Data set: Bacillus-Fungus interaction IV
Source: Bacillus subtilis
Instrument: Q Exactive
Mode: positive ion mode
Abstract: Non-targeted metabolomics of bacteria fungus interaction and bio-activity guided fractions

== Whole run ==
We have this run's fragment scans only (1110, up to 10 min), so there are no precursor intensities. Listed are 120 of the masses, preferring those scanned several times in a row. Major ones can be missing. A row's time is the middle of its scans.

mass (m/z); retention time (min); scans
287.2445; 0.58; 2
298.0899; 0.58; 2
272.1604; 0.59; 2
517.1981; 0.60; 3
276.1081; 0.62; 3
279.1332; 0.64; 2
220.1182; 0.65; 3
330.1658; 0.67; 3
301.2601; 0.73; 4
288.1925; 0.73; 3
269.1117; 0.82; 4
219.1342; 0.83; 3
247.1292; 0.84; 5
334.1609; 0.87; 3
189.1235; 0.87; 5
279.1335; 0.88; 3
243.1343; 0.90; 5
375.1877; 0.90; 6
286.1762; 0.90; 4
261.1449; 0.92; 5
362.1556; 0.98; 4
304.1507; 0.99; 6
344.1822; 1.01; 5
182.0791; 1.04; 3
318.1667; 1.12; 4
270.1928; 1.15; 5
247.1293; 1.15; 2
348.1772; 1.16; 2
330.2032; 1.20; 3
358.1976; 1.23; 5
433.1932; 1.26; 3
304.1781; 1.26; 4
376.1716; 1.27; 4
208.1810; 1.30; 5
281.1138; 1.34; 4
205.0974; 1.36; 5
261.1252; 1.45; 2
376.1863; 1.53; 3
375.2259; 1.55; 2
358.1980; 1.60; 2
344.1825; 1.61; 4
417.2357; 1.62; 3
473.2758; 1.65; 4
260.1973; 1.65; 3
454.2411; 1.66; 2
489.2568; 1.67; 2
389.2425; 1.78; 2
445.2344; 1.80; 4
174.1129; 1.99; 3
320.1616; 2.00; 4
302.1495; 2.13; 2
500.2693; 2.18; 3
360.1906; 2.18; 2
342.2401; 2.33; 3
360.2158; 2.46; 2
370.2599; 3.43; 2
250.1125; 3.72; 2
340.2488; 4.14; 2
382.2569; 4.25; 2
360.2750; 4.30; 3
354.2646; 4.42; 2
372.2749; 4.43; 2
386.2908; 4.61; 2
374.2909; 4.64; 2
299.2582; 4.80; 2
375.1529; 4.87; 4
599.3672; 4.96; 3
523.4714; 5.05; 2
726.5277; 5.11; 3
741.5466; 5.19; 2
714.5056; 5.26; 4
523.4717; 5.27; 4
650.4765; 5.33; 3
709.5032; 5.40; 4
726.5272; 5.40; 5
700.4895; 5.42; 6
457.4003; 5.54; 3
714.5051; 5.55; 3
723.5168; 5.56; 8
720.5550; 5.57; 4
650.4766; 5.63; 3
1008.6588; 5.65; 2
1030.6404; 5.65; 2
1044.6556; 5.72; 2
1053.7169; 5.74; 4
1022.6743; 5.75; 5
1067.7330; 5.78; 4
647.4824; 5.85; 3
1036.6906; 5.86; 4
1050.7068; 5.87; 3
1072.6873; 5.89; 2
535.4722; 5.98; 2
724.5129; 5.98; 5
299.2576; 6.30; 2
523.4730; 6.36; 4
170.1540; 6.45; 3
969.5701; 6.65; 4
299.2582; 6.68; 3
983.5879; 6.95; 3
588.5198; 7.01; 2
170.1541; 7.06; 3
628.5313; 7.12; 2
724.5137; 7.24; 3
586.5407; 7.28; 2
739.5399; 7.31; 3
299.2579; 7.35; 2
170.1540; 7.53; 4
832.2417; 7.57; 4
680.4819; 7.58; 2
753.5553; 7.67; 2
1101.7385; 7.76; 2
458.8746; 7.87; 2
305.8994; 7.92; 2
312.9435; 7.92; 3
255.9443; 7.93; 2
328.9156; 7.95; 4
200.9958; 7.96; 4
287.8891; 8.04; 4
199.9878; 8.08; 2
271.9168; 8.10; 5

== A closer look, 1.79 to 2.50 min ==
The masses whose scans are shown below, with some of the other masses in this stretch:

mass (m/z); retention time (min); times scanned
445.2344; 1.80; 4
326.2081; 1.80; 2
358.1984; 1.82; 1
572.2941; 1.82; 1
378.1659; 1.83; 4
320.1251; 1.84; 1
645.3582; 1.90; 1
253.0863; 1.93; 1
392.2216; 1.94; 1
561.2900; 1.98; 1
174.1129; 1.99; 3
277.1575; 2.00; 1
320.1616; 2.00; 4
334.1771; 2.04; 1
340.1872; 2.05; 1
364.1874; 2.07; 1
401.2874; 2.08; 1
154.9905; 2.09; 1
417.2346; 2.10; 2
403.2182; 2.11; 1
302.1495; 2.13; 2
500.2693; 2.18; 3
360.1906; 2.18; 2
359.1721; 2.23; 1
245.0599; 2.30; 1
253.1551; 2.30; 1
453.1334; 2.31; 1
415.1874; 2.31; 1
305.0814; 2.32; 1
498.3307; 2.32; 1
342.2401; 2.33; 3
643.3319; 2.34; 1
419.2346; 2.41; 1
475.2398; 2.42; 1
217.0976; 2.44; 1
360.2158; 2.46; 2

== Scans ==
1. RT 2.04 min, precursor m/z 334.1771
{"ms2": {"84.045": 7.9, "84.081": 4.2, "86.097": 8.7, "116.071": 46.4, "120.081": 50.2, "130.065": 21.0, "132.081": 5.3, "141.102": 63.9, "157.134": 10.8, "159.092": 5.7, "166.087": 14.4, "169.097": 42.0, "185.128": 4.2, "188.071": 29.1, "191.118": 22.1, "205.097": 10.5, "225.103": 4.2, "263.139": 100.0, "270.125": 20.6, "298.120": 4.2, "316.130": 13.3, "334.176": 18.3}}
[M+H]+ of C17H23N3O4; probably Ala-Pro-Phe, CC(N)C(=O)N1CCCC1C(=O)NC(Cc1ccccc1)C(=O)O or a near isomer. Estimated probability 0.72.
Assigned peaks: 334.176: precursor; 270.125: C15H16N3O2+; 263.139: C14H19N2O3+ (C3H5NO lost); 225.103: C14H13N2O+; 205.097: C11H13N2O2+; 191.118: C11H15N2O+; 188.071: C11H10NO2+; 185.128: C9H17N2O2+; 169.097: C8H13N2O2+; 166.087: C9H12NO2+; 159.092: C10H11N2+; 157.134: C8H17N2O+; 141.102: C7H13N2O+; 132.081: C9H10N+; 130.065: C9H8N+; 120.081: C8H10N+; 116.071: C5H10NO2+; 86.097: C5H12N+; 84.081: C5H10N+; 84.045: C4H6NO+

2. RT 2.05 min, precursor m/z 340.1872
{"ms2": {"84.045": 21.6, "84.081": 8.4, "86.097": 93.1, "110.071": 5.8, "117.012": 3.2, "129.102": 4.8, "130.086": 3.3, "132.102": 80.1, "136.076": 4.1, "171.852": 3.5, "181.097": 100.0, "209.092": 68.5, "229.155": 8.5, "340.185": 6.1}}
Ion C16H26N3O5+, likely [M+H]+ of C16H25N3O5; structure open. Estimated probability 0.74.
Assigned peaks: 340.185: precursor; 229.155: C11H21N2O3+; 209.092: C10H13N2O3+; 181.097: C9H13N2O2+; 136.076: C8H10NO+; 132.102: C6H14NO2+; 129.102: C6H13N2O+; 110.071: C5H8N3+; 86.097: C5H12N+; 84.081: C5H10N+; 84.045: C4H6NO+
Structure candidates for C16H25N3O5 [M+H]+, most likely first: CC(C)CC(NC(=O)C1CCCN1C(=O)C1CCC(=O)N1)C(=O)O (in silico) 0.08; CCC(C)C(NC(=O)C1CCCN1C(=O)C1CCC(=O)N1)C(=O)O (in silico) 0.06; not listed 0.86

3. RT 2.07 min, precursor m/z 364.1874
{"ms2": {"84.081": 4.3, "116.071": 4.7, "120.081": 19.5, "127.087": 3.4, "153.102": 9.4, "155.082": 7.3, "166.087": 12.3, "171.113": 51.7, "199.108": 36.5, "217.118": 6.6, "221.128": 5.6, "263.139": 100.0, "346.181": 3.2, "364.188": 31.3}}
[M+H]+ of C18H25N3O5; probably Thr-Pro-Phe, CC(O)C(N)C(=O)N1CCCC1C(=O)NC(Cc1ccccc1)C(=O)O or a near isomer. Estimated probability 0.76. Likely class: Polypeptides.
Assigned peaks: 364.188: precursor; 263.139: C14H19N2O3+; 221.128: C12H17N2O2+; 217.118: C9H17N2O4+; 199.108: C9H15N2O3+; 171.113: C8H15N2O2+; 166.087: C9H12NO2+; 155.082: C7H11N2O2+; 153.102: C8H13N2O+; 120.081: C8H10N+; 116.071: C5H10NO2+; 84.081: C5H10N+

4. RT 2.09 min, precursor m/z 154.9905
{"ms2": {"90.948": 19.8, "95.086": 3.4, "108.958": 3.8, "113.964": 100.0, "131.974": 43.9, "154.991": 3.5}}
Likely inorganic or metal-containing ion. Estimated probability 0.80.

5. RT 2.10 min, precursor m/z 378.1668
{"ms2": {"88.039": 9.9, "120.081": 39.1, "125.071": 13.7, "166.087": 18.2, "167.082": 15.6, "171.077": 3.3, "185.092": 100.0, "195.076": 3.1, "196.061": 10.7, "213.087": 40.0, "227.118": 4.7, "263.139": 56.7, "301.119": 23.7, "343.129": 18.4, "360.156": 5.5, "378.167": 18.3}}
[M+H]+ of C18H23N3O6; a weak lead is Asp-Pro-Phe, NC(CC(=O)O)C(=O)N1CCCC1C(=O)NC(Cc1ccccc1)C(=O)O or something close to it. Estimated probability 0.54. Likely class: Polypeptides.
Assigned peaks: 378.167: precursor; 360.156: C18H22N3O5+ (H2O lost); 343.129: C18H19N2O5+ (H2O + NH3 lost); 301.119: C16H17N2O4+ (C2H7NO2 lost); 263.139: C14H19N2O3+; 227.118: C14H15N2O+; 213.087: C9H13N2O4+; 196.061: C9H10NO4+; 185.092: C8H13N2O3+; 167.082: C8H11N2O2+; 166.087: C9H12NO2+; 125.071: C6H9N2O+; 120.081: C8H10N+; 88.039: C3H6NO2+

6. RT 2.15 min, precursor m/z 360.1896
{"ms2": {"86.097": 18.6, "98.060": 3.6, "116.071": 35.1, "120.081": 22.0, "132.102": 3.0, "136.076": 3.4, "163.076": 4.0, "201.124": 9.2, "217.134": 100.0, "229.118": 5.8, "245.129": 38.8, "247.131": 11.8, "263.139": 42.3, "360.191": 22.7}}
Tentative composition C14H26N5O6+. May be an in-source fragment. Estimated probability 0.76.
Assigned peaks: 360.191: precursor; 229.118: C10H17N2O4+; 217.134: C13H17N2O+; 201.124: C9H17N2O3+; 120.081: C8H10N+; 116.071: C5H10NO2+; 86.097: C5H12N+

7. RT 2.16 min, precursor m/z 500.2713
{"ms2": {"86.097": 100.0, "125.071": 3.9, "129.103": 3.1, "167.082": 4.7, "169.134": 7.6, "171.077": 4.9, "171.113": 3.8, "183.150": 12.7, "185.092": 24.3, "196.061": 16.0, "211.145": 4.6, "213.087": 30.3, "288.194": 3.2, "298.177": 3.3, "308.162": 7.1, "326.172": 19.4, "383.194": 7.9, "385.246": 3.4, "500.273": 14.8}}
Tentative composition C22H38N5O8+. Another ion of the same compound would help confirm this. Estimated probability 0.78.
Assigned peaks: 500.273: precursor; 383.194: C17H27N4O6+; 326.172: C15H24N3O5+; 308.162: C15H22N3O4+; 213.087: C9H13N2O4+; 211.145: C11H19N2O2+; 196.061: C9H10NO4+; 185.092: C8H13N2O3+; 183.150: C10H19N2O+; 171.077: C7H11N2O3+; 169.134: C9H17N2O+; 167.082: C8H11N2O2+; 86.097: C5H12N+

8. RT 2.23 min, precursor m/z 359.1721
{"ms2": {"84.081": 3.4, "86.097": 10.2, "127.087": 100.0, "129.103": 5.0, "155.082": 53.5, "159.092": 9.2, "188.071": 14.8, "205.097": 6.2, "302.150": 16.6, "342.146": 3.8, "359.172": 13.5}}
[M+H]+ of C18H22N4O4; probably NCC(=O)N1CCCC1C(=O)NC(Cc1c[nH]c2ccccc12)C(=O)O or a near isomer. Estimated probability 0.74. Likely class: Carboxylic acids and derivatives.
Assigned peaks: 359.172: precursor; 302.150: C16H20N3O3+ (C2H3NO lost); 205.097: C11H13N2O2+; 188.071: C11H10NO2+; 159.092: C10H11N2+; 155.082: C7H11N2O2+; 129.103: C6H13N2O+; 127.087: C6H11N2O+; 86.097: C5H12N+

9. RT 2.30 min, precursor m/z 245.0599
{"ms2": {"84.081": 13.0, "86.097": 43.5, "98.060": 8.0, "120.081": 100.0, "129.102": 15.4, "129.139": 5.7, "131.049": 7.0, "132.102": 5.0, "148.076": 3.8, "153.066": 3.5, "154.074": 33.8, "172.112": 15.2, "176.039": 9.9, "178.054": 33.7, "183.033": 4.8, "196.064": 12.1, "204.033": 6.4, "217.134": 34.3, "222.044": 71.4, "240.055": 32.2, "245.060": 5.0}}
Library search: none. No formula scored well. Low-mass fragments fit 120.081 C8H10N+, 98.060 C5H8NO+, 86.097 C5H12N+, 84.081 C5H10N+. Commonly read as 120.081 (phenylalanine immonium), 86.097 (leucine or isoleucine immonium), though other structures fit.

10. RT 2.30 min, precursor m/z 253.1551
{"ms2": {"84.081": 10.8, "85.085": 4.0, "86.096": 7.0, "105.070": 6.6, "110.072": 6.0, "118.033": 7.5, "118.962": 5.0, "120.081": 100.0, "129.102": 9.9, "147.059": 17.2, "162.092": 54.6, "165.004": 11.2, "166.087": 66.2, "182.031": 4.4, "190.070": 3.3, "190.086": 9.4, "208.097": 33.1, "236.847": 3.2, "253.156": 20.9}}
[M+NH4]+ of C13H17NO3, probably Phe-C4:0, CCCC(=O)NC(Cc1ccccc1)C(=O)O. Estimated probability 0.75.
Assigned peaks: 253.156: precursor; 208.097: C11H14NO3+ (C2H7N lost); 190.086: C11H12NO2+; 166.087: C9H12NO2+ (*NC(Cc1ccccc1)C(=O)O); 162.092: C10H12NO+ (C3H9NO2 lost); 129.102: C6H13N2O+; 120.081: C8H10N+ phenylalanine immonium; 105.070: C8H9+; 86.096: C5H12N+; 84.081: C5H10N+
Structure candidates for C13H17NO3 [M+NH4]+, most likely first: Phe-C4:0, CCCC(=O)NC(Cc1ccccc1)C(=O)O 0.75; not listed 0.25

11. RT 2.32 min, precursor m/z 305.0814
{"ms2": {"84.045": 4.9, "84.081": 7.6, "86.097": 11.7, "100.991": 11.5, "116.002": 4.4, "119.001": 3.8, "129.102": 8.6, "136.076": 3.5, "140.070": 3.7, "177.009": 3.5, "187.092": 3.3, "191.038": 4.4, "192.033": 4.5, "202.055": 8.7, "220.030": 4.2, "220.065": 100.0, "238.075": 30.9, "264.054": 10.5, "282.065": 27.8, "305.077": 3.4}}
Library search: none. No formula scored well. Low-mass fragments fit 129.102 C6H13N2O+, 86.097 C5H12N+, 84.081 C5H10N+.

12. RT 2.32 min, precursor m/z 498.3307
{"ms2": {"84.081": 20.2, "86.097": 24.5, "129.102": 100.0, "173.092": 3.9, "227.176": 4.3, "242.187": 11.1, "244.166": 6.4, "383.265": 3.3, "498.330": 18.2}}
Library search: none. No formula scored well. Low-mass fragments fit 129.102 C6H13N2O+, 86.097 C5H12N+, 84.081 C5H10N+. Commonly read as 86.097 (leucine or isoleucine immonium), 84.081 (lysine or pipecolate immonium), though other structures fit.

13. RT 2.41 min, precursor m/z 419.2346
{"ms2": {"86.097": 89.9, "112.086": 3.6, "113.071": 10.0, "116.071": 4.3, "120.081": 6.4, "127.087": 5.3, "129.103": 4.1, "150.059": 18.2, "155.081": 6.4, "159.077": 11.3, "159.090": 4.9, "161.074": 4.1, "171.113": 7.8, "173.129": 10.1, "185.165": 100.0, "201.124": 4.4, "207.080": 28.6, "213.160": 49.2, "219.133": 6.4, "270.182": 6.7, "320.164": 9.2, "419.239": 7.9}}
Ion C18H35N4O5S+, likely [M+H]+ of C18H34N4O5S; structure open. Estimated probability 0.86.
Assigned peaks: 320.164: C13H26N3O4S+ (C5H9NO lost); 270.182: C13H24N3O3+; 213.160: C11H21N2O2+; 201.124: C9H17N2O3+; 185.165: C10H21N2O+; 173.129: C8H17N2O2+; 171.113: C8H15N2O2+; 161.074: C6H13N2OS+; 159.077: C6H11N2O3+; 155.081: C7H11N2O2+; 150.059: C5H12NO2S+; 129.103: C6H13N2O+; 127.087: C6H11N2O+; 120.081: C8H10N+; 116.071: C5H10NO2+; 113.071: C5H9N2O+; 86.097: C5H12N+

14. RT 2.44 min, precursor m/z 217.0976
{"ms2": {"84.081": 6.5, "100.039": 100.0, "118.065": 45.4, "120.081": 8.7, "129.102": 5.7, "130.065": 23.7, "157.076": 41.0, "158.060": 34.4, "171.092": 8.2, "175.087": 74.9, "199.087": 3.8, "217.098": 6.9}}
[M+H]+ of C12H12N2O2, probably N-Acetyl-beta-oxotryptamine, CC(=O)NCC(=O)c1c[nH]c2ccccc12. Estimated probability 0.70. Likely class: Indoles and derivatives.
Assigned peaks: 217.098: precursor; 175.087: C10H11N2O+ (C2H2O lost); 171.092: C11H11N2+ (CH2O2 lost); 158.060: C10H8NO+ (*CC(=O)c1c[nH]c2ccccc12); 157.076: C10H9N2+ (C2H4O2 lost); 130.065: C9H8N+ indolylmethyl (quinolinium); 120.081: C8H10N+ (C4H3NO2 lost); 118.065: C8H8N+ (*c1c[nH]c2ccccc12); 100.039: C4H6NO2+ (*C(=O)CNC(C)=O)
Structure candidates for C12H12N2O2 [M+H]+, most likely first: N-Acetyl-beta-oxotryptamine, CC(=O)NCC(=O)c1c[nH]c2ccccc12 0.70; N-[(1S)-1-(1H-indol-3-yl)-2-oxoethyl]acetamide, CC(=O)NC(C=O)c1c[nH]c2ccccc12 0.04; not listed 0.26

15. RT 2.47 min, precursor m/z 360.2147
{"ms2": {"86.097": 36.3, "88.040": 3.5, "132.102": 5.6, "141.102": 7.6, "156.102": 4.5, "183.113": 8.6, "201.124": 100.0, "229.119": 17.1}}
Ion C16H30N3O6+, likely [M+H]+ of C16H29N3O6; structure open. Estimated probability 0.95.
Assigned peaks: 229.119: C10H17N2O4+; 201.124: C9H17N2O3+; 183.113: C9H15N2O2+; 156.102: C8H14NO2+; 141.102: C7H13N2O+; 132.102: C6H14NO2+; 86.097: C5H12N+
Structure candidates for C16H29N3O6 [M+H]+, most likely first: Ile-Asp-Ile, CCC(C)C(N)C(=O)NC(CC(=O)O)C(=O)NC(C(=O)O)C(C)CC 0.13; Leu-Asp-Ile, CCC(C)C(NC(=O)C(CC(=O)O)NC(=O)C(N)CC(C)C)C(=O)O 0.08; Ile-Asp-Leu, CCC(C)C(N)C(=O)NC(CC(=O)O)C(=O)NC(CC(C)C)C(=O)O 0.06; Leu-Asp-Leu, CC(C)CC(N)C(=O)NC(CC(=O)O)C(=O)NC(CC(C)C)C(=O)O 0.06; not listed 0.67

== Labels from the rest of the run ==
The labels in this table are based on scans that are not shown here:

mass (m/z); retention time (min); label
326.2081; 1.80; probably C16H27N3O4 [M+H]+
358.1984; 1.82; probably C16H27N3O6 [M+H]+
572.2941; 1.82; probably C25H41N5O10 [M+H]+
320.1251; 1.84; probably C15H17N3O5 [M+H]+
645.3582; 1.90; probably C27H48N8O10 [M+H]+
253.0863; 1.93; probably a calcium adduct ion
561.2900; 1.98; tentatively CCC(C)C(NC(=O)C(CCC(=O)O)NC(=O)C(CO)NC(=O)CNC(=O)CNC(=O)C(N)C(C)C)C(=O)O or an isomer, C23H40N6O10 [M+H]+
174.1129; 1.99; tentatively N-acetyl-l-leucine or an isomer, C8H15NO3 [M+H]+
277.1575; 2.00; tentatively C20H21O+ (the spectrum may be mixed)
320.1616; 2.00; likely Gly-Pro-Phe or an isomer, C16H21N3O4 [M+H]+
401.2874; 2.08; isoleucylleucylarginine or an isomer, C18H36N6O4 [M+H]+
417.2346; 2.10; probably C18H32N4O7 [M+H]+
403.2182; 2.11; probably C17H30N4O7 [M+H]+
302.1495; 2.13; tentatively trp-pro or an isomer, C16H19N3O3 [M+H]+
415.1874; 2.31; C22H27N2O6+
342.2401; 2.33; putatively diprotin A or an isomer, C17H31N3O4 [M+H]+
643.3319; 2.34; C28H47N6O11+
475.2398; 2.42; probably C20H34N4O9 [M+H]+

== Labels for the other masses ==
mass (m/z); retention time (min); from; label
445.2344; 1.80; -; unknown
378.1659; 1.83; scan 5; tentatively Asp-Pro-Phe or an isomer, C18H23N3O6 [M+H]+
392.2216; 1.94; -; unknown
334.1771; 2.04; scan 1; likely Ala-Pro-Phe or an isomer, C17H23N3O4 [M+H]+
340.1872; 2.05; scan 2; probably C16H25N3O5 [M+H]+
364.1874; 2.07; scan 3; likely Thr-Pro-Phe or an isomer, C18H25N3O5 [M+H]+
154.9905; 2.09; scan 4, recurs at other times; probably an inorganic or metal-containing ion (perhaps background, or a peak's tail)
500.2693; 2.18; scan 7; tentatively C22H38N5O8+
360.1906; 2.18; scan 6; tentatively C14H26N5O6+
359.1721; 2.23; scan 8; likely NCC(=O)N1CCCC1C(=O)NC(Cc1c[nH]c2ccccc12)C(=O)O or an isomer, C18H22N4O4 [M+H]+
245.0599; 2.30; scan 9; unknown
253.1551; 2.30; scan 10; likely Phe-C4:0, C13H17NO3 [M+NH4]+
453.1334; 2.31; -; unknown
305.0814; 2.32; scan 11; unknown
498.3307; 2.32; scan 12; unknown
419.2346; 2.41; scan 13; probably C18H34N4O5S [M+H]+
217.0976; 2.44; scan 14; likely N-Acetyl-beta-oxotryptamine, C12H12N2O2 [M+H]+
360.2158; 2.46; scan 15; probably C16H29N3O6 [M+H]+